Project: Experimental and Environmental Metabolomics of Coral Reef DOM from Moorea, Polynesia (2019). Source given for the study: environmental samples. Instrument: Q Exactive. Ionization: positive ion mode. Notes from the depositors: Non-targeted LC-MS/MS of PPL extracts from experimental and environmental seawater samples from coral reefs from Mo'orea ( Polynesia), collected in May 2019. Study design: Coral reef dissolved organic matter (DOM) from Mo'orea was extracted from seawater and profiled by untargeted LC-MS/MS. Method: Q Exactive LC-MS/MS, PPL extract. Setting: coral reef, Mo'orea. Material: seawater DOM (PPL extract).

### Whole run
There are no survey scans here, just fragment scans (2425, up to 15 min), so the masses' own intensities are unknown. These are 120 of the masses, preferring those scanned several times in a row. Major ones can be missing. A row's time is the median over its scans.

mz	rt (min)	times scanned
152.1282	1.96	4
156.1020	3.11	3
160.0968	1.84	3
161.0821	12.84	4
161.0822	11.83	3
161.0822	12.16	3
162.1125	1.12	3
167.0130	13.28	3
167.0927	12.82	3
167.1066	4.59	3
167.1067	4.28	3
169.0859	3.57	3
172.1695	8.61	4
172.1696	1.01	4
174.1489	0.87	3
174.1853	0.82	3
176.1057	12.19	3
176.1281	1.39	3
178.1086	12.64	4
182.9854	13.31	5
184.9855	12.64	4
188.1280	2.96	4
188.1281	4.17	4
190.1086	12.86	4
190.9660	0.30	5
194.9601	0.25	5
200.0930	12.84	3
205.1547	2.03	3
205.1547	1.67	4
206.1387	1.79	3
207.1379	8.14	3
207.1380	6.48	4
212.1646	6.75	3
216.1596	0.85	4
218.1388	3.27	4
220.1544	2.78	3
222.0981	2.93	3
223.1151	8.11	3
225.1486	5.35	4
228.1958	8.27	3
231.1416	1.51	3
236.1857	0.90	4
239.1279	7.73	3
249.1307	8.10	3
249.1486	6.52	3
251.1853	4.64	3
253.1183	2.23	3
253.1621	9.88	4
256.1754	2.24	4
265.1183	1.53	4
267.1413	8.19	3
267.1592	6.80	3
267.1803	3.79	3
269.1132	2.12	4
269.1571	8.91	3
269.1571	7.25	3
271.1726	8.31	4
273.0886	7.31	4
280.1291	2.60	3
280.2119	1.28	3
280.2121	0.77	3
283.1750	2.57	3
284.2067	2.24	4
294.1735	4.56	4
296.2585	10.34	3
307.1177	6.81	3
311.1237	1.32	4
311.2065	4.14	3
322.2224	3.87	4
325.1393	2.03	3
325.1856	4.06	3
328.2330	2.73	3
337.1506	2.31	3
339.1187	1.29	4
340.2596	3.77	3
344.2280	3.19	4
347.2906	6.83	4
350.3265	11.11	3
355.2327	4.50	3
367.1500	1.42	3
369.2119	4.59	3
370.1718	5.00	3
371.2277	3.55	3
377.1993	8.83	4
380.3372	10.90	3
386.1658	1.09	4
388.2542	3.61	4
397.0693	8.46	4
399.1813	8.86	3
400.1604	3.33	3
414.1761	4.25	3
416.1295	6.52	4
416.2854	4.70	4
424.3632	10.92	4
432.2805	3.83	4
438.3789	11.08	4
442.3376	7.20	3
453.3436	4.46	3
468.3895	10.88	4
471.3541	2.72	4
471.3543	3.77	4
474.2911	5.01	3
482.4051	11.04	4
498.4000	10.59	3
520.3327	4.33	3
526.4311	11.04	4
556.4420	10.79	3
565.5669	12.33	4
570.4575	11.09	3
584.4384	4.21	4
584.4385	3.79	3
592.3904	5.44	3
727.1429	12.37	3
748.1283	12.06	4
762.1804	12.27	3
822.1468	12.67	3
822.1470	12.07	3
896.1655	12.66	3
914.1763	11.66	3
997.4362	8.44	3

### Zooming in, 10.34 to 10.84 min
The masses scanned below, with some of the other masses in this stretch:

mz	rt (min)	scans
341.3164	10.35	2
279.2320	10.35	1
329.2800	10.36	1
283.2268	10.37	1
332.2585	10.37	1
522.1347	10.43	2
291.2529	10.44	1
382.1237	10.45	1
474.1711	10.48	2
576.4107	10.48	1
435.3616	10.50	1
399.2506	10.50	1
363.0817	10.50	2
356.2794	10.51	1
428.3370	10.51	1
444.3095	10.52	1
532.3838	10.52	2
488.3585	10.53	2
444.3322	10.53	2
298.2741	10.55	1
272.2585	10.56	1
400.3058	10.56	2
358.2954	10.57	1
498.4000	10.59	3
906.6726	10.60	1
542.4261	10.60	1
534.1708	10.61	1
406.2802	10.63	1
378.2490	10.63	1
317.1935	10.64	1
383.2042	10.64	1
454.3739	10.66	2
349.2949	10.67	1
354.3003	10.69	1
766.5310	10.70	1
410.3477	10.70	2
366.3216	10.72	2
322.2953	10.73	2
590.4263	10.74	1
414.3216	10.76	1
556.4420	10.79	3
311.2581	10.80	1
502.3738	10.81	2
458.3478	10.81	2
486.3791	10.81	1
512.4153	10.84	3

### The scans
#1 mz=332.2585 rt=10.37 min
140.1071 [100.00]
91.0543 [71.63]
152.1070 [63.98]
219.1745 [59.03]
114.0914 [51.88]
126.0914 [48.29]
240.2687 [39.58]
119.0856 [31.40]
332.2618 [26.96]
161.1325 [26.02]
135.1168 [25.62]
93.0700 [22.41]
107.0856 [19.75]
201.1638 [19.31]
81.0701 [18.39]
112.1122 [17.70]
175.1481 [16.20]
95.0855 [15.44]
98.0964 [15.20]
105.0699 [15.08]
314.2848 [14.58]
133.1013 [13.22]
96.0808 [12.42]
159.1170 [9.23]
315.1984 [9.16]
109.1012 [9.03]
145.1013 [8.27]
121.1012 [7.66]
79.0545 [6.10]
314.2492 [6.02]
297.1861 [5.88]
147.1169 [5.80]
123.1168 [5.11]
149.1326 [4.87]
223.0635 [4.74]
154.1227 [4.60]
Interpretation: C21H34NO2+; most likely C21H33NO2 as [M+H]+. No structure assigned. Estimated probability 0.84.
Peaks:
  79.0545 C6H7+
  81.0701 C6H9+
  91.0543 C7H7+
  93.0700 C7H9+
  95.0855 C7H11+
  96.0808 C6H10N+
  98.0964 C6H12N+
  105.0699 C8H9+
  107.0856 C8H11+
  109.1012 C8H13+
  112.1122 C7H14N+
  114.0914 C6H12NO+
  119.0856 C9H11+
  121.1012 C9H13+
  123.1168 C9H15+
  126.0914 C7H12NO+
  133.1013 C10H13+
  135.1168 C10H15+
  140.1071 C8H14NO+
  145.1013 C11H13+
  147.1169 C11H15+
  149.1326 C11H17+
  152.1070 C9H14NO+
  154.1227 C9H16NO+
  159.1170 C12H15+
  161.1325 C12H17+
  175.1481 C13H19+
  201.1638 C15H21+
  219.1745 C15H23O+
  332.2618 precursor

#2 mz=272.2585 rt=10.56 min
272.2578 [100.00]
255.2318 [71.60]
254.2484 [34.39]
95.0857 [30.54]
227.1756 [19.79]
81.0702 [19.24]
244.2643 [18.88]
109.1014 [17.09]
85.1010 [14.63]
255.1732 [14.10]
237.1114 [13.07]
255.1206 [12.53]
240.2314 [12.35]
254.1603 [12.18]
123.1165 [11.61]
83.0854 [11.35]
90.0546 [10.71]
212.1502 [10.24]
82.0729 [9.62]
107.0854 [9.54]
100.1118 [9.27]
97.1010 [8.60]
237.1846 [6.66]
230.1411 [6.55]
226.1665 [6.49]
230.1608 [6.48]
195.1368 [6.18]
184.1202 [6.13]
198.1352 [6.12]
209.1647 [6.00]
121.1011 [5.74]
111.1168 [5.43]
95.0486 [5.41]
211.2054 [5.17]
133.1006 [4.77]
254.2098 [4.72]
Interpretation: [M+H]+ of C16H33NO2; a weak lead is Myristoyl Ethanolamide, CCCCCCCCCCCCCC(=O)NCCO or something close to it. Estimated probability 0.69.
Peaks:
  81.0702 C6H9+
  83.0854 C6H11+
  85.1010 C6H13+
  90.0546 C3H8NO2+
  95.0486 C6H7O+
  95.0857 C7H11+
  97.1010 C7H13+
  100.1118 C6H14N+
  107.0854 C8H11+
  109.1014 C8H13+
  111.1168 C8H15+
  121.1011 C9H13+
  123.1165 C9H15+
  133.1006 C10H13+
  211.2054 C14H27O+
  240.2314 C15H30NO+
  244.2643 C15H34NO+
  254.2484 C16H32NO+
  255.2318 C16H31O2+
  272.2578 precursor

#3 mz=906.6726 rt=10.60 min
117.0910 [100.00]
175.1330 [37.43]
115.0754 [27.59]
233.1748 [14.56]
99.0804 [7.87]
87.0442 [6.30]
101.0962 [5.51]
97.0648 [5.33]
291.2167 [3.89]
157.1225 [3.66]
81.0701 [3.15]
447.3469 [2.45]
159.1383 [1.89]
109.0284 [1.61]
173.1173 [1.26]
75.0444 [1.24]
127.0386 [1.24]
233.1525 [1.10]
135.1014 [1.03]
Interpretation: Likely CC(O)COC(C)COC(C)COC(C)COC(C)COC(C)COC(C)COC(C)COC(C)COC(C)COC(C)COC(C)COC(C)COC(C)COC(C)CO (C45H92O16, [M+NH4]+). Estimated probability 0.77. Likely class: Organooxygen compounds.
Peaks:
  87.0442 C4H7O2+
  97.0648 C6H9O+
  99.0804 C6H11O+
  101.0962 C6H13O+
  115.0754 C6H11O2+
  117.0910 C6H13O2+
  175.1330 C9H19O3+
  233.1748 C12H25O4+
Candidates for C45H92O16 [M+NH4]+, with the chance of each:
  CC(O)COC(C)COC(C)COC(C)COC(C)COC(C)COC(C)COC(C)COC(C)COC(C)COC(C)COC(C)COC(C)COC(C)COC(C)CO, p=77%
  none of these, p=23%

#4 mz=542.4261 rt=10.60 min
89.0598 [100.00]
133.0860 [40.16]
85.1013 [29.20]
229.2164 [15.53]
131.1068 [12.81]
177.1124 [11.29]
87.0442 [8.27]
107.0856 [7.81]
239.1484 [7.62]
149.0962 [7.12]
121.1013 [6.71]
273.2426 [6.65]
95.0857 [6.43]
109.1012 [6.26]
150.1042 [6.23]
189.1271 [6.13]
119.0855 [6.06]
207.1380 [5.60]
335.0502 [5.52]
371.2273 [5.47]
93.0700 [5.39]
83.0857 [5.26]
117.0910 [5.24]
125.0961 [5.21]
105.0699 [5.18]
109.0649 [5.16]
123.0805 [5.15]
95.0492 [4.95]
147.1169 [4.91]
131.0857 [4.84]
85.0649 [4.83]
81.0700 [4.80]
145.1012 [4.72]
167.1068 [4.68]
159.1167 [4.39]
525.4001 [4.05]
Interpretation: [M+NH4]+ of C27H56O9; a weak lead is CCCCCCCCCCCOCCOCCOCCOCCOCCOCCOCCOCCO or something close to it. Estimated probability 0.51.
Peaks:
  81.0700 C6H9+
  83.0857 C6H11+
  85.0649 C5H9O+
  85.1013 C6H13+
  87.0442 C4H7O2+
  89.0598 C4H9O2+
  93.0700 C7H9+
  95.0492 C6H7O+
  95.0857 C7H11+
  105.0699 C8H9+
  107.0856 C8H11+
  109.0649 C7H9O+
  109.1012 C8H13+
  117.0910 C6H13O2+
  119.0855 C9H11+
  121.1013 C9H13+
  123.0805 C8H11O+
  125.0961 C8H13O+
  131.0857 C10H11+
  131.1068 C7H15O2+
  133.0860 C6H13O3+
  145.1012 C11H13+
  147.1169 C11H15+
  149.0962 C10H13O+
  159.1167 C12H15+
  167.1068 C10H15O2+
  177.1124 C8H17O4+
  189.1271 C13H17O+
  207.1380 C13H19O2+
  229.2164 C14H29O2+
  239.1484 C10H23O6+
  273.2426 C16H33O3+
  371.2273 C16H35O9+
  525.4001 C27H57O9+

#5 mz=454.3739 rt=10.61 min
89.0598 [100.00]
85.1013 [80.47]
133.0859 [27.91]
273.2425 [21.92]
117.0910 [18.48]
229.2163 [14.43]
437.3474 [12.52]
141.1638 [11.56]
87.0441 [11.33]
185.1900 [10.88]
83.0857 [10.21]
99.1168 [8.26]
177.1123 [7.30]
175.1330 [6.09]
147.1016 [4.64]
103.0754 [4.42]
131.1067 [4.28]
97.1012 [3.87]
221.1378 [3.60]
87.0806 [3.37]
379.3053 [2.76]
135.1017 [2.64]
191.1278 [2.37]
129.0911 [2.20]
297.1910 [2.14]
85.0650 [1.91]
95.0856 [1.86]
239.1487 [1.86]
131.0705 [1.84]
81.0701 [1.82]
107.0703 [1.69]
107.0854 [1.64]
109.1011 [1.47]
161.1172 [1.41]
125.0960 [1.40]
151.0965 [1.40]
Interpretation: [M+NH4]+ of C23H48O7; a weak lead is CCCCCCCCCCCOCCOCCOCCOCCOCCOCCO or something close to it. Estimated probability 0.51. Likely class: Organooxygen compounds.
Peaks:
  83.0857 C6H11+
  85.1013 C6H13+
  87.0441 C4H7O2+
  89.0598 C4H9O2+
  99.1168 C7H15+
  103.0754 C5H11O2+
  117.0910 C6H13O2+
  131.1067 C7H15O2+
  133.0859 C6H13O3+
  141.1638 C10H21+
  147.1016 C7H15O3+
  175.1330 C9H19O3+
  177.1123 C8H17O4+
  185.1900 C12H25O+
  229.2163 C14H29O2+
  437.3474 C23H49O7+

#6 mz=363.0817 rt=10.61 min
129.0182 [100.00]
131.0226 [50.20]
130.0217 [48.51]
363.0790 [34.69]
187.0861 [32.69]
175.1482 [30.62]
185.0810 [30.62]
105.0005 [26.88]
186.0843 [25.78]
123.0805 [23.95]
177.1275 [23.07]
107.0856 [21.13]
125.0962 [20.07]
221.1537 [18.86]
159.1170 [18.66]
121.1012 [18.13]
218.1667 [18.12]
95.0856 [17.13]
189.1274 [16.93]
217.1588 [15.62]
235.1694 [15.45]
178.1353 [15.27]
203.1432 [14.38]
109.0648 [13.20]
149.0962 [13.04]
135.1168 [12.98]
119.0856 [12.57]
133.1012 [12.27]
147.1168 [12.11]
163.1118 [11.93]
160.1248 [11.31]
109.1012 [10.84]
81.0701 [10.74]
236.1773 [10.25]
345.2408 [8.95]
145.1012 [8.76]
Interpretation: Low-mass fragments fit 159.1170 C12H15+, 149.0962 C10H13O+, 147.1168 C11H15+, 145.1012 C11H13+, 135.1168 C10H15+, 133.1012 C10H13+, 129.0182 C5H5O4+, 125.0962 C8H13O+, 123.0805 C8H11O+, 121.1012 C9H13+, 119.0856 C9H11+, 109.1012 C8H13+, 109.0648 C7H9O+, 107.0856 C8H11+, 95.0856 C7H11+, 81.0701 C6H9+. Formula: undetermined. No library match.

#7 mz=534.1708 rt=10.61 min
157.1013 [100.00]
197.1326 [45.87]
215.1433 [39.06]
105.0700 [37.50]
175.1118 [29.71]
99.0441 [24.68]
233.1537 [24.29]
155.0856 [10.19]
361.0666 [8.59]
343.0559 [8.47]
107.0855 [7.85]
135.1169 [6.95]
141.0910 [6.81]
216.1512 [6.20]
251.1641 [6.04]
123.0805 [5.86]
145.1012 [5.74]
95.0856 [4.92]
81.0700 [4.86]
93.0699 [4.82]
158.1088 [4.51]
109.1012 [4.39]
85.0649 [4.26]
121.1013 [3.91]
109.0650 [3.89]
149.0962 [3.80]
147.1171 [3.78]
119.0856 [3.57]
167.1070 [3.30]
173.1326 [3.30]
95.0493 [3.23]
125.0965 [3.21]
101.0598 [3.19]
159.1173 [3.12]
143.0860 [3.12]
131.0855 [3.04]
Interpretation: Low-mass fragments fit 157.1013 C12H13+, 155.0856 C12H11+, 145.1012 C11H13+, 141.0910 C8H13O2+, 135.1169 C10H15+, 123.0805 C8H11O+, 107.0855 C8H11+, 105.0700 C8H9+, 99.0441 C5H7O2+. Formula candidates: C36H24NO4+ 0.25. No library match.

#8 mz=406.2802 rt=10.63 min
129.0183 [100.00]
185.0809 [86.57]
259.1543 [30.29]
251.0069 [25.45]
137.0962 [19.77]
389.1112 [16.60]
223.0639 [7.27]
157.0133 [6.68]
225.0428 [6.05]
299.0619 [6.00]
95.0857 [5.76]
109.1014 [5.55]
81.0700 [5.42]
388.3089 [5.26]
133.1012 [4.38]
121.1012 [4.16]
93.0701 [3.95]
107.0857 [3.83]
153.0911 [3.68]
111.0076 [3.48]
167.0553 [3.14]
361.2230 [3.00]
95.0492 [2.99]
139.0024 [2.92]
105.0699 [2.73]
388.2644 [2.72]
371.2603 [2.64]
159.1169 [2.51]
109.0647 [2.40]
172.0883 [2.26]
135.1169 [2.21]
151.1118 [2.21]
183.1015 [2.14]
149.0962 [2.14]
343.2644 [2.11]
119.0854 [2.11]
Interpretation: [M+NH4]+ of C20H36O7; a weak lead is CCCCCCOC(=O)C(O)(CC(=O)OCCCC)CC(=O)OCCCC or something close to it. Estimated probability 0.53. Likely class: Carboxylic acids and derivatives.
Peaks:
  81.0700 C6H9+
  95.0857 C7H11+
  109.1014 C8H13+
  121.1012 C9H13+
  129.0183 C5H5O4+
  133.1012 C10H13+
  137.0962 C9H13O+
  157.0133 C6H5O5+
  185.0809 C9H13O4+
  259.1543 C13H23O5+
Candidates for C20H36O7 [M+NH4]+, with the chance of each:
  CCCCCCOC(=O)C(O)(CC(=O)OCCCC)CC(=O)OCCCC, p=25%
  CCCCCCOC(=O)CC(O)(CC(=O)OCCCC)C(=O)OCCCC (in silico), p=10%
  none of these, p=65%

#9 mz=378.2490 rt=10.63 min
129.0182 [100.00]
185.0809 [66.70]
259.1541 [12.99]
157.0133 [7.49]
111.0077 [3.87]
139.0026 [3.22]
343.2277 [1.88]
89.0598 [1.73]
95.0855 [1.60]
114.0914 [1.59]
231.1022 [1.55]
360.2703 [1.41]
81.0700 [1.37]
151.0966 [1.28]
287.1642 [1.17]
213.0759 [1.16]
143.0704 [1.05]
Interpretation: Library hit: Tributyl citrate; C18H32O7; [M+NH4]+; C(C)CCOC(=O)C(O)(CC(=O)OCCCC)CC(=O)OCCCC. Isomers are not excluded.
Peaks:
  111.0077 C5H3O3+
  129.0182 C5H5O4+
  157.0133 C6H5O5+
  185.0809 C9H13O4+
  259.1541 C13H23O5+

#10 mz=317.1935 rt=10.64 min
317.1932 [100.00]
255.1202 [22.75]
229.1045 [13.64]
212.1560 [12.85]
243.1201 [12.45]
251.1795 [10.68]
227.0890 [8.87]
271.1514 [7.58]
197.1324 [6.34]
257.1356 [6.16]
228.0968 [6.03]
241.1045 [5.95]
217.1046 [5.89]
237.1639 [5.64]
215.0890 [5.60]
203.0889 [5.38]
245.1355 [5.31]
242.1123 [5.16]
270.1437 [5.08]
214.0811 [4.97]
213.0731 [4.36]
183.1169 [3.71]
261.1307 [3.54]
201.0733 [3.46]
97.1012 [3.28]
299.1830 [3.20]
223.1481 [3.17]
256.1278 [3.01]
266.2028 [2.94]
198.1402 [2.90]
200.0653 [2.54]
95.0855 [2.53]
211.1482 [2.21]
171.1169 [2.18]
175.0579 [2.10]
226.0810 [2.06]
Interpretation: Formula only (level 4): ion C20H29OS+; adduct uncertain.
Peaks:
  95.0855 C7H11+
  97.1012 C7H13+
  171.1169 C13H15+
  175.0579 C11H11S+
  183.1169 C14H15+
  197.1324 C15H17+
  198.1402 C15H18+•
  200.0653 C13H12S+•
  201.0733 C13H13S+
  203.0889 C13H15S+
  211.1482 C16H19+
  212.1560 C16H20+•
  214.0811 C14H14S+•
  215.0890 C14H15S+
  217.1046 C14H17S+
  223.1481 C17H19+
  228.0968 C15H16S+•
  229.1045 C15H17S+
  237.1639 C18H21+
  242.1123 C16H18S+•
  243.1201 C16H19S+
  245.1355 C16H21S+
  251.1795 C19H23+
  255.1202 C17H19S+
  256.1278 C17H20S+•
  257.1356 C17H21S+
  261.1307 C16H21OS+
  266.2028 C20H26+•
  270.1437 C18H22S+•
  271.1514 C18H23S+
  299.1830 C20H27S+
  317.1932 precursor

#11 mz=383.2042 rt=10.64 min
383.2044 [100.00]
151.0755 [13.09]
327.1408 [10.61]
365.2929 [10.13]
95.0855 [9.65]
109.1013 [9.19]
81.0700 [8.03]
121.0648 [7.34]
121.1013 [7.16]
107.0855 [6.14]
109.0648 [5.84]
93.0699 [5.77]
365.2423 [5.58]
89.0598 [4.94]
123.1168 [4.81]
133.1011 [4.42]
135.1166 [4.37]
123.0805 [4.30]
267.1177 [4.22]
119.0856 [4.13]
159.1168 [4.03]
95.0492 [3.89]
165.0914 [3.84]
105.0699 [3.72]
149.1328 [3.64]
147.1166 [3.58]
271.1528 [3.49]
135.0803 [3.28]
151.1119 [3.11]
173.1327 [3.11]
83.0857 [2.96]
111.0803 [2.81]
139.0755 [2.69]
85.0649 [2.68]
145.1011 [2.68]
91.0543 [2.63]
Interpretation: Elutes with scan 9, and together they fit one molecule, C18H32O7, as [M+NH4]+ there and [M+Na]+ here. [M+Na]+ of C18H32O7; a weak lead is Tributyl citrate, CCCCOC(=O)CC(O)(CC(=O)OCCCC)C(=O)OCCCC or something close to it. A better scan would help confirm this. Estimated probability 0.52.
Peaks:
  81.0700 C6H9+
  83.0857 C6H11+
  85.0649 C5H9O+
  89.0598 C4H9O2+
  91.0543 C7H7+
  93.0699 C7H9+
  95.0492 C6H7O+
  95.0855 C7H11+
  105.0699 C8H9+
  107.0855 C8H11+
  109.0648 C7H9O+
  109.1013 C8H13+
  111.0803 C7H11O+
  119.0856 C9H11+
  121.0648 C8H9O+
  121.1013 C9H13+
  123.0805 C8H11O+
  123.1168 C9H15+
  133.1011 C10H13+
  135.0803 C9H11O+
  135.1166 C10H15+
  139.0755 C8H11O2+
  145.1011 C11H13+
  147.1166 C11H15+
  149.1328 C11H17+
  151.0755 C9H11O2+
  151.1119 C10H15O+
  159.1168 C12H15+
  165.0914 C10H13O2+
  173.1327 C13H17+
  327.1408 C14H24NaO7+
  383.2044 precursor
Candidates for C18H32O7 [M+Na]+, with the chance of each:
  Tributyl citrate, CCCCOC(=O)CC(O)(CC(=O)OCCCC)C(=O)OCCCC, p=10%
  none of these, p=90%

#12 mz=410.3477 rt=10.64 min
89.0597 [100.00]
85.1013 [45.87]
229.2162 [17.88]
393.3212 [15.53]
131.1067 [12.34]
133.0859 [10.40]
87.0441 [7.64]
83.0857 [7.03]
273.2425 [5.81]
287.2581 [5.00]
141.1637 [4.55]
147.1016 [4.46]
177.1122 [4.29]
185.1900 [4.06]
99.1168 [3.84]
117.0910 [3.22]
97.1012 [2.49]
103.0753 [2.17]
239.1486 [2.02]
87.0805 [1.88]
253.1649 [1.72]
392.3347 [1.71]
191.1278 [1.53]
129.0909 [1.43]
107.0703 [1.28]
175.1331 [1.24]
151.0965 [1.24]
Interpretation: [M+NH4]+ of C21H44O6; a weak lead is 2-[2-[2-[2-(2-undecoxyethoxy)ethoxy]ethoxy]ethoxy]ethanol, CCCCCCCCCCCOCCOCCOCCOCCOCCO or something close to it. Estimated probability 0.51.
Peaks:
  83.0857 C6H11+
  85.1013 C6H13+
  87.0441 C4H7O2+
  131.1067 C7H15O2+
  141.1637 C10H21+
  147.1016 C7H15O3+
  185.1900 C12H25O+
  393.3212 C21H45O6+

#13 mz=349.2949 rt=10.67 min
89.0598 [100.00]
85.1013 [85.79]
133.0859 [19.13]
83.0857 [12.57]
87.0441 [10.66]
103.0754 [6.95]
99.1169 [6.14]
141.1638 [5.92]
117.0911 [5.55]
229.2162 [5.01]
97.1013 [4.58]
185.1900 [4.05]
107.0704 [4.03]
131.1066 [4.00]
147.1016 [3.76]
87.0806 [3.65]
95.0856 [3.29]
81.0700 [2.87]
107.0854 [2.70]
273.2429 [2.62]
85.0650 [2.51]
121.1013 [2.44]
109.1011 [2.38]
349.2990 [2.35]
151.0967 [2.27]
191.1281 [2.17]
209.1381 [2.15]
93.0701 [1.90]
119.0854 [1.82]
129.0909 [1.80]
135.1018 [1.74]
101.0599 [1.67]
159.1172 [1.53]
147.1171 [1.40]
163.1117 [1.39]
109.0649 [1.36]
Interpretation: C19H41O5+; most likely C19H40O5 as [M+H]+. No structure assigned. Estimated probability 0.99. Likely class: Organooxygen compounds.
Peaks:
  83.0857 C6H11+
  85.1013 C6H13+
  87.0441 C4H7O2+
  97.1013 C7H13+
  99.1169 C7H15+
  103.0754 C5H11O2+
  107.0704 C4H11O3+
  117.0911 C6H13O2+
  131.1066 C7H15O2+
  141.1638 C10H21+
  185.1900 C12H25O+
  229.2162 C14H29O2+
  349.2990 precursor
Candidates for C19H40O5 [M+H]+, with the chance of each:
  CCCCCCCCCCOCCOCCOCCOCC(C)O (in silico), p=8%
  CCCCCCCCCCOCC(C)OCCOCCOCCO (in silico), p=3%
  CCCCCCCCCCOCCOCCOCCOCCCO (in silico), p=3%
  none of these, p=86%

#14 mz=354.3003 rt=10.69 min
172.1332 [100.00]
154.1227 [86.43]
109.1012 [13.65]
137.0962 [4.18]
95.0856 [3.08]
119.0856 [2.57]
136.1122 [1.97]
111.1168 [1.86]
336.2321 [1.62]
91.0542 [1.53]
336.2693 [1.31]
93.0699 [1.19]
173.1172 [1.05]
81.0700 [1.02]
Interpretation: [M+H]+ of C21H39NO3; a weak lead is 2-[1-[(dodecanoylamino)methyl]cyclohexyl]acetic acid, CCCCCCCCCCCC(=O)NCC1(CC(=O)O)CCCCC1 or something close to it. Estimated probability 0.50.
Peaks:
  109.1012 C8H13+
  137.0962 C9H13O+
  154.1227 C9H16NO+
  172.1332 C9H18NO2+

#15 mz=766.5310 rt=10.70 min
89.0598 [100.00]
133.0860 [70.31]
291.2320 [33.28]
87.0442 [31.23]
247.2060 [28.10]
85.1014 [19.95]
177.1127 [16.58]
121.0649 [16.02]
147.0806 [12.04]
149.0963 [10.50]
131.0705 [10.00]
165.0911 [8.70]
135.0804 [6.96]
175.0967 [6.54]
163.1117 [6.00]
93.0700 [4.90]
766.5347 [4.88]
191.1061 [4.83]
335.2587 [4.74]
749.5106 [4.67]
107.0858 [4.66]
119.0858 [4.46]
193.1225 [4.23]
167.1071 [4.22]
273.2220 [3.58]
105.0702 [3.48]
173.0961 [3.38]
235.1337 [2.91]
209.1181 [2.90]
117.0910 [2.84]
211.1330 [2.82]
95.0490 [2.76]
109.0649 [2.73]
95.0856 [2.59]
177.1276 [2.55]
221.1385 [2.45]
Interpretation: [M+NH4]+ of C39H72O13; a weak lead is CCCCCCCCCc1ccc(OCCOCCOCCOCCOCCOCCOCCOCCOCCOCCOCCOCCO)cc1 or something close to it. Estimated probability 0.52.
Peaks:
  85.1014 C6H13+
  87.0442 C4H7O2+
  89.0598 C4H9O2+
  93.0700 C7H9+
  107.0858 C8H11+
  119.0858 C9H11+
  121.0649 C8H9O+
  131.0705 C6H11O3+
  133.0860 C6H13O3+
  135.0804 C9H11O+
  147.0806 C10H11O+
  149.0963 C10H13O+
  163.1117 C11H15O+
  165.0911 C10H13O2+
  167.1071 C10H15O2+
  175.0967 C8H15O4+
  177.1127 C8H17O4+
  191.1061 C12H15O2+
  193.1225 C12H17O2+
  247.2060 C17H27O+
  291.2320 C19H31O2+
  335.2587 C21H35O3+
  766.5347 precursor
Candidates for C39H72O13 [M+NH4]+, with the chance of each:
  CCCCCCCCCc1ccc(OCCOCCOCCOCCOCCOCCOCCOCCOCCOCCOCCOCCO)cc1, p=33%
  CCCCCCC(C)(C)c1ccc(OCCOCCOCCOCCOCCOCCOCCOCCOCCOCCOCCOCCO)cc1, p=4%
  none of these, p=63%

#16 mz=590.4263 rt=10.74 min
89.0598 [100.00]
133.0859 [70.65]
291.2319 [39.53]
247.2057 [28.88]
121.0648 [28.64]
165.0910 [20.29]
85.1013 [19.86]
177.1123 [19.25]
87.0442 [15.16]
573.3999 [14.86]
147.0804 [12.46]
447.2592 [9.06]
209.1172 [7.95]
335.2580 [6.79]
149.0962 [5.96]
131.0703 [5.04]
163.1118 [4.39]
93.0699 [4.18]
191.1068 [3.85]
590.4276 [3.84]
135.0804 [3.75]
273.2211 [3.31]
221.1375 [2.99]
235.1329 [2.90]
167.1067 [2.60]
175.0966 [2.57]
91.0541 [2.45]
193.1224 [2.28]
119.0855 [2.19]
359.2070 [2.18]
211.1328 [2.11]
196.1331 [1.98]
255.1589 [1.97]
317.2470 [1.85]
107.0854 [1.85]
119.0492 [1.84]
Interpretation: [M+NH4]+ of C31H56O9; a weak lead is CCCCCCCCCc1ccc(OCCOCCOCCOCCOCCOCCOCCOCCO)cc1 or something close to it. Estimated probability 0.52. Likely class: Phenol ethers.
Peaks:
  85.1013 C6H13+
  87.0442 C4H7O2+
  93.0699 C7H9+
  121.0648 C8H9O+
  131.0703 C6H11O3+
  147.0804 C10H11O+
  149.0962 C10H13O+
  163.1118 C11H15O+
  165.0910 C10H13O2+
  209.1172 C12H17O3+
  247.2057 C17H27O+
  291.2319 C19H31O2+
  447.2592 C22H39O9+
  573.3999 C31H57O9+
  590.4276 precursor
Candidates for C31H56O9 [M+NH4]+, with the chance of each:
  CCCCCCCCCc1ccc(OCCOCCOCCOCCOCCOCCOCCOCCO)cc1, p=30%
  CCCCCCC(C)(C)c1ccc(OCCOCCOCCOCCOCCOCCOCCOCCO)cc1, p=20%
  none of these, p=50%

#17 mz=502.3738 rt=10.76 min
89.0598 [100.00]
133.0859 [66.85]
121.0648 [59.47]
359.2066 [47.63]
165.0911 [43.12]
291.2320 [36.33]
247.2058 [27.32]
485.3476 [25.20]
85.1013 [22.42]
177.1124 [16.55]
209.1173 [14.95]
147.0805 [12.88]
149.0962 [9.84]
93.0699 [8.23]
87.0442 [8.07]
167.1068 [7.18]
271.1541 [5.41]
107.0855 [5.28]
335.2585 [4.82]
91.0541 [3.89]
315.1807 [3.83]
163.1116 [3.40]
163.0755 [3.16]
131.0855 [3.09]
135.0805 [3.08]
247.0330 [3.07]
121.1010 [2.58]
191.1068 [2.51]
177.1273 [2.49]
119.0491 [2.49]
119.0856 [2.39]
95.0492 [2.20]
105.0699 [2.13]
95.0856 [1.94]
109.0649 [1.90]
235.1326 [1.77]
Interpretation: C27H52NO7+; most likely C27H48O7 as [M+NH4]+. No structure assigned. Estimated probability 1.00.
Peaks:
  85.1013 C6H13+
  87.0442 C4H7O2+
  93.0699 C7H9+
  107.0855 C8H11+
  121.0648 C8H9O+
  147.0805 C10H11O+
  149.0962 C10H13O+
  165.0911 C10H13O2+
  167.1068 C10H15O2+
  209.1173 C12H17O3+
  247.2058 C17H27O+
  271.1541 C14H23O5+
  359.2066 C18H31O7+
  485.3476 C27H49O7+
Candidates for C27H48O7 [M+NH4]+, with the chance of each:
  CCCCCCC(C)(C)c1ccc(OCCOCCOCCOCCOCCOCCO)cc1, p=21%
  CCCCCCCCCc1ccc(OCCOCCOCCOCCOCCOCCO)cc1, p=14%
  none of these, p=65%

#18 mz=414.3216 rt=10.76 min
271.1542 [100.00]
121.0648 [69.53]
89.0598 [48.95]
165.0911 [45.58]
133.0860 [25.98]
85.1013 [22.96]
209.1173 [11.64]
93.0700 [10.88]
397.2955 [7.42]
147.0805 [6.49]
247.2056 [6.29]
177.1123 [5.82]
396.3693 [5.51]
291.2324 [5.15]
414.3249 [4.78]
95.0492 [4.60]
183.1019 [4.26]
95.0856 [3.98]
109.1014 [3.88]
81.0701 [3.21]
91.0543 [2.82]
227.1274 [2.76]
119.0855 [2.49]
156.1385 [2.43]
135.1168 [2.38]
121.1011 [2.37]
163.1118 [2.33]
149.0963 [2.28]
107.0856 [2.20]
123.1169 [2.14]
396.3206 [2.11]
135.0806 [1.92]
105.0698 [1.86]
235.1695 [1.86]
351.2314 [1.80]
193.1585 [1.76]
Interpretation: C23H44NO5+; most likely C23H40O5 as [M+NH4]+. No structure assigned. Estimated probability 0.99.
Peaks:
  85.1013 C6H13+
  93.0700 C7H9+
  95.0492 C6H7O+
  121.0648 C8H9O+
  147.0805 C10H11O+
  165.0911 C10H13O2+
  183.1019 C10H15O3+
  209.1173 C12H17O3+
  271.1542 C14H23O5+
  397.2955 C23H41O5+
  414.3249 precursor

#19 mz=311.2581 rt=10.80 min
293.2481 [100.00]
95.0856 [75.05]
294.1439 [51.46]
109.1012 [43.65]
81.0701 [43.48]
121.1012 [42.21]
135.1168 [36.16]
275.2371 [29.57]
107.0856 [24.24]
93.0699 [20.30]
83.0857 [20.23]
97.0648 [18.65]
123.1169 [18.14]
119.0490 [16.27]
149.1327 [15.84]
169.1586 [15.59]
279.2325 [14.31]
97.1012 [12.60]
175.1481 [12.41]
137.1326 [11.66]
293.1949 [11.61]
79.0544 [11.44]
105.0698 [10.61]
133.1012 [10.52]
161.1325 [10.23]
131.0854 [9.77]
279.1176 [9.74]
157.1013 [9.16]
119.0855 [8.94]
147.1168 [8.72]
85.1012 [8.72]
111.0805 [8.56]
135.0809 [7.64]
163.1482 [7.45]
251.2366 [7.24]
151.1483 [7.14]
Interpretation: Ion formula C19H35O3+; adduct and structure open. Estimated probability 1.00.
Peaks:
  79.0544 C6H7+
  81.0701 C6H9+
  83.0857 C6H11+
  85.1012 C6H13+
  93.0699 C7H9+
  95.0856 C7H11+
  97.0648 C6H9O+
  97.1012 C7H13+
  105.0698 C8H9+
  107.0856 C8H11+
  109.1012 C8H13+
  111.0805 C7H11O+
  119.0490 C8H7O+
  119.0855 C9H11+
  121.1012 C9H13+
  123.1169 C9H15+
  131.0854 C10H11+
  133.1012 C10H13+
  135.0809 C9H11O+
  135.1168 C10H15+
  137.1326 C10H17+
  147.1168 C11H15+
  149.1327 C11H17+
  151.1483 C11H19+
  157.1013 C12H13+
  161.1325 C12H17+
  163.1482 C12H19+
  169.1586 C11H21O+
  251.2366 C17H31O+
  275.2371 C19H31O+
  279.2325 C18H31O2+
  293.2481 C19H33O2+

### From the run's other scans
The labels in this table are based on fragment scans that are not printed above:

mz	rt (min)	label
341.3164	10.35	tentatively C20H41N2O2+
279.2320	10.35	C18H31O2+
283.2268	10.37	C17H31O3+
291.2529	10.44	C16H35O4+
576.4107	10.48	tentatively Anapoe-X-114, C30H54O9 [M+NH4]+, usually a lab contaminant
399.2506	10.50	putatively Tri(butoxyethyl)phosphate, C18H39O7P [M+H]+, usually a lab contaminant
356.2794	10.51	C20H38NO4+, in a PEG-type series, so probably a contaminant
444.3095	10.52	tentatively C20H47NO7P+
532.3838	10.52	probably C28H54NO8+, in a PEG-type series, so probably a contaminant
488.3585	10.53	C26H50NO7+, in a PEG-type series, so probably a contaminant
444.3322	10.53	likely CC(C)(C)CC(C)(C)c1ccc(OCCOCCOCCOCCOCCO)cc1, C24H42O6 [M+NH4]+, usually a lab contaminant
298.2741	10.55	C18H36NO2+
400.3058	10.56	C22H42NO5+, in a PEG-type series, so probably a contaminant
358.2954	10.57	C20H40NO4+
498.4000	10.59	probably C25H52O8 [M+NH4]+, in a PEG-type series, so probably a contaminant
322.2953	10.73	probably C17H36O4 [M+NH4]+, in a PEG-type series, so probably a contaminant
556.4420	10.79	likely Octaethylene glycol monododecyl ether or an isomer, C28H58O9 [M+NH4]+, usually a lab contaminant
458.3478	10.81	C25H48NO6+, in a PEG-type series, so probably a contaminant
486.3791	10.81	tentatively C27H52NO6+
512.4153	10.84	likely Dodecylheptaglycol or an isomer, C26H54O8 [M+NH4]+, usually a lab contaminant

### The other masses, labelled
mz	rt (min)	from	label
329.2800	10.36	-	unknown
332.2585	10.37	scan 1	probably C21H33NO2 [M+H]+
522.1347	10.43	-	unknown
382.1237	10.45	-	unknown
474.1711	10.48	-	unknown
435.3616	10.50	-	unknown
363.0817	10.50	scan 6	unknown
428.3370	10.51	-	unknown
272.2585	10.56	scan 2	tentatively Myristoyl Ethanolamide or an isomer, C16H33NO2 [M+H]+
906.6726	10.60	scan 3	likely CC(O)COC(C)COC(C)COC(C)COC(C)COC(C)COC(C)COC(C)COC(C)COC(C)COC(C)COC(C)COC(C)COC(C)COC(C)CO, C45H92O16 [M+NH4]+, usually a lab contaminant
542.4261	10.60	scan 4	tentatively CCCCCCCCCCCOCCOCCOCCOCCOCCOCCOCCOCCO or an isomer, C27H56O9 [M+NH4]+, usually a lab contaminant
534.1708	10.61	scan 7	unknown
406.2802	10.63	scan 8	tentatively CCCCCCOC(=O)C(O)(CC(=O)OCCCC)CC(=O)OCCCC or an isomer, C20H36O7 [M+NH4]+, usually a lab contaminant
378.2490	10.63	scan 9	putatively Tributyl citrate, C18H32O7 [M+NH4]+, usually a lab contaminant
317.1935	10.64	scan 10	C20H29OS+
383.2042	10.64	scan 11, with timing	probably [M+Na]+ of the molecule that gives 378.2490 (putatively Tributyl citrate), usually a lab contaminant
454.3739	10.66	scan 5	tentatively CCCCCCCCCCCOCCOCCOCCOCCOCCOCCO or an isomer, C23H48O7 [M+NH4]+, usually a lab contaminant
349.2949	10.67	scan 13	probably C19H40O5 [M+H]+
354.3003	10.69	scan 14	tentatively 2-[1-[(dodecanoylamino)methyl]cyclohexyl]acetic acid or an isomer, C21H39NO3 [M+H]+
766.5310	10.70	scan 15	tentatively CCCCCCCCCc1ccc(OCCOCCOCCOCCOCCOCCOCCOCCOCCOCCOCCOCCO)cc1 or an isomer, C39H72O13 [M+NH4]+, usually a lab contaminant
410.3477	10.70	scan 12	tentatively 2-[2-[2-[2-(2-undecoxyethoxy)ethoxy]ethoxy]ethoxy]ethanol or an isomer, C21H44O6 [M+NH4]+, usually a lab contaminant
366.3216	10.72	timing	probably [M+NH4]+ of the molecule that gives 349.2949 (C19H40O5)
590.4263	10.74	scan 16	tentatively CCCCCCCCCc1ccc(OCCOCCOCCOCCOCCOCCOCCOCCO)cc1 or an isomer, C31H56O9 [M+NH4]+, usually a lab contaminant
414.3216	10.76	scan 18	probably C23H40O5 [M+NH4]+, in a PEG-type series, so probably a contaminant
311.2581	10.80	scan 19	C19H35O3+
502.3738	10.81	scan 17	probably C27H48O7 [M+NH4]+, in a PEG-type series, so probably a contaminant

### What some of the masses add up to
- At 10.63 min, 2 masses probably come from one molecule, putatively Tributyl citrate (C18H32O7), usually a lab contaminant: 378.2490 [M+NH4]+ and 383.2042 [M+Na]+.
- At 10.67 min, 2 masses probably come from one molecule, C19H40O5: 349.2949 [M+H]+ and 366.3216 [M+NH4]+.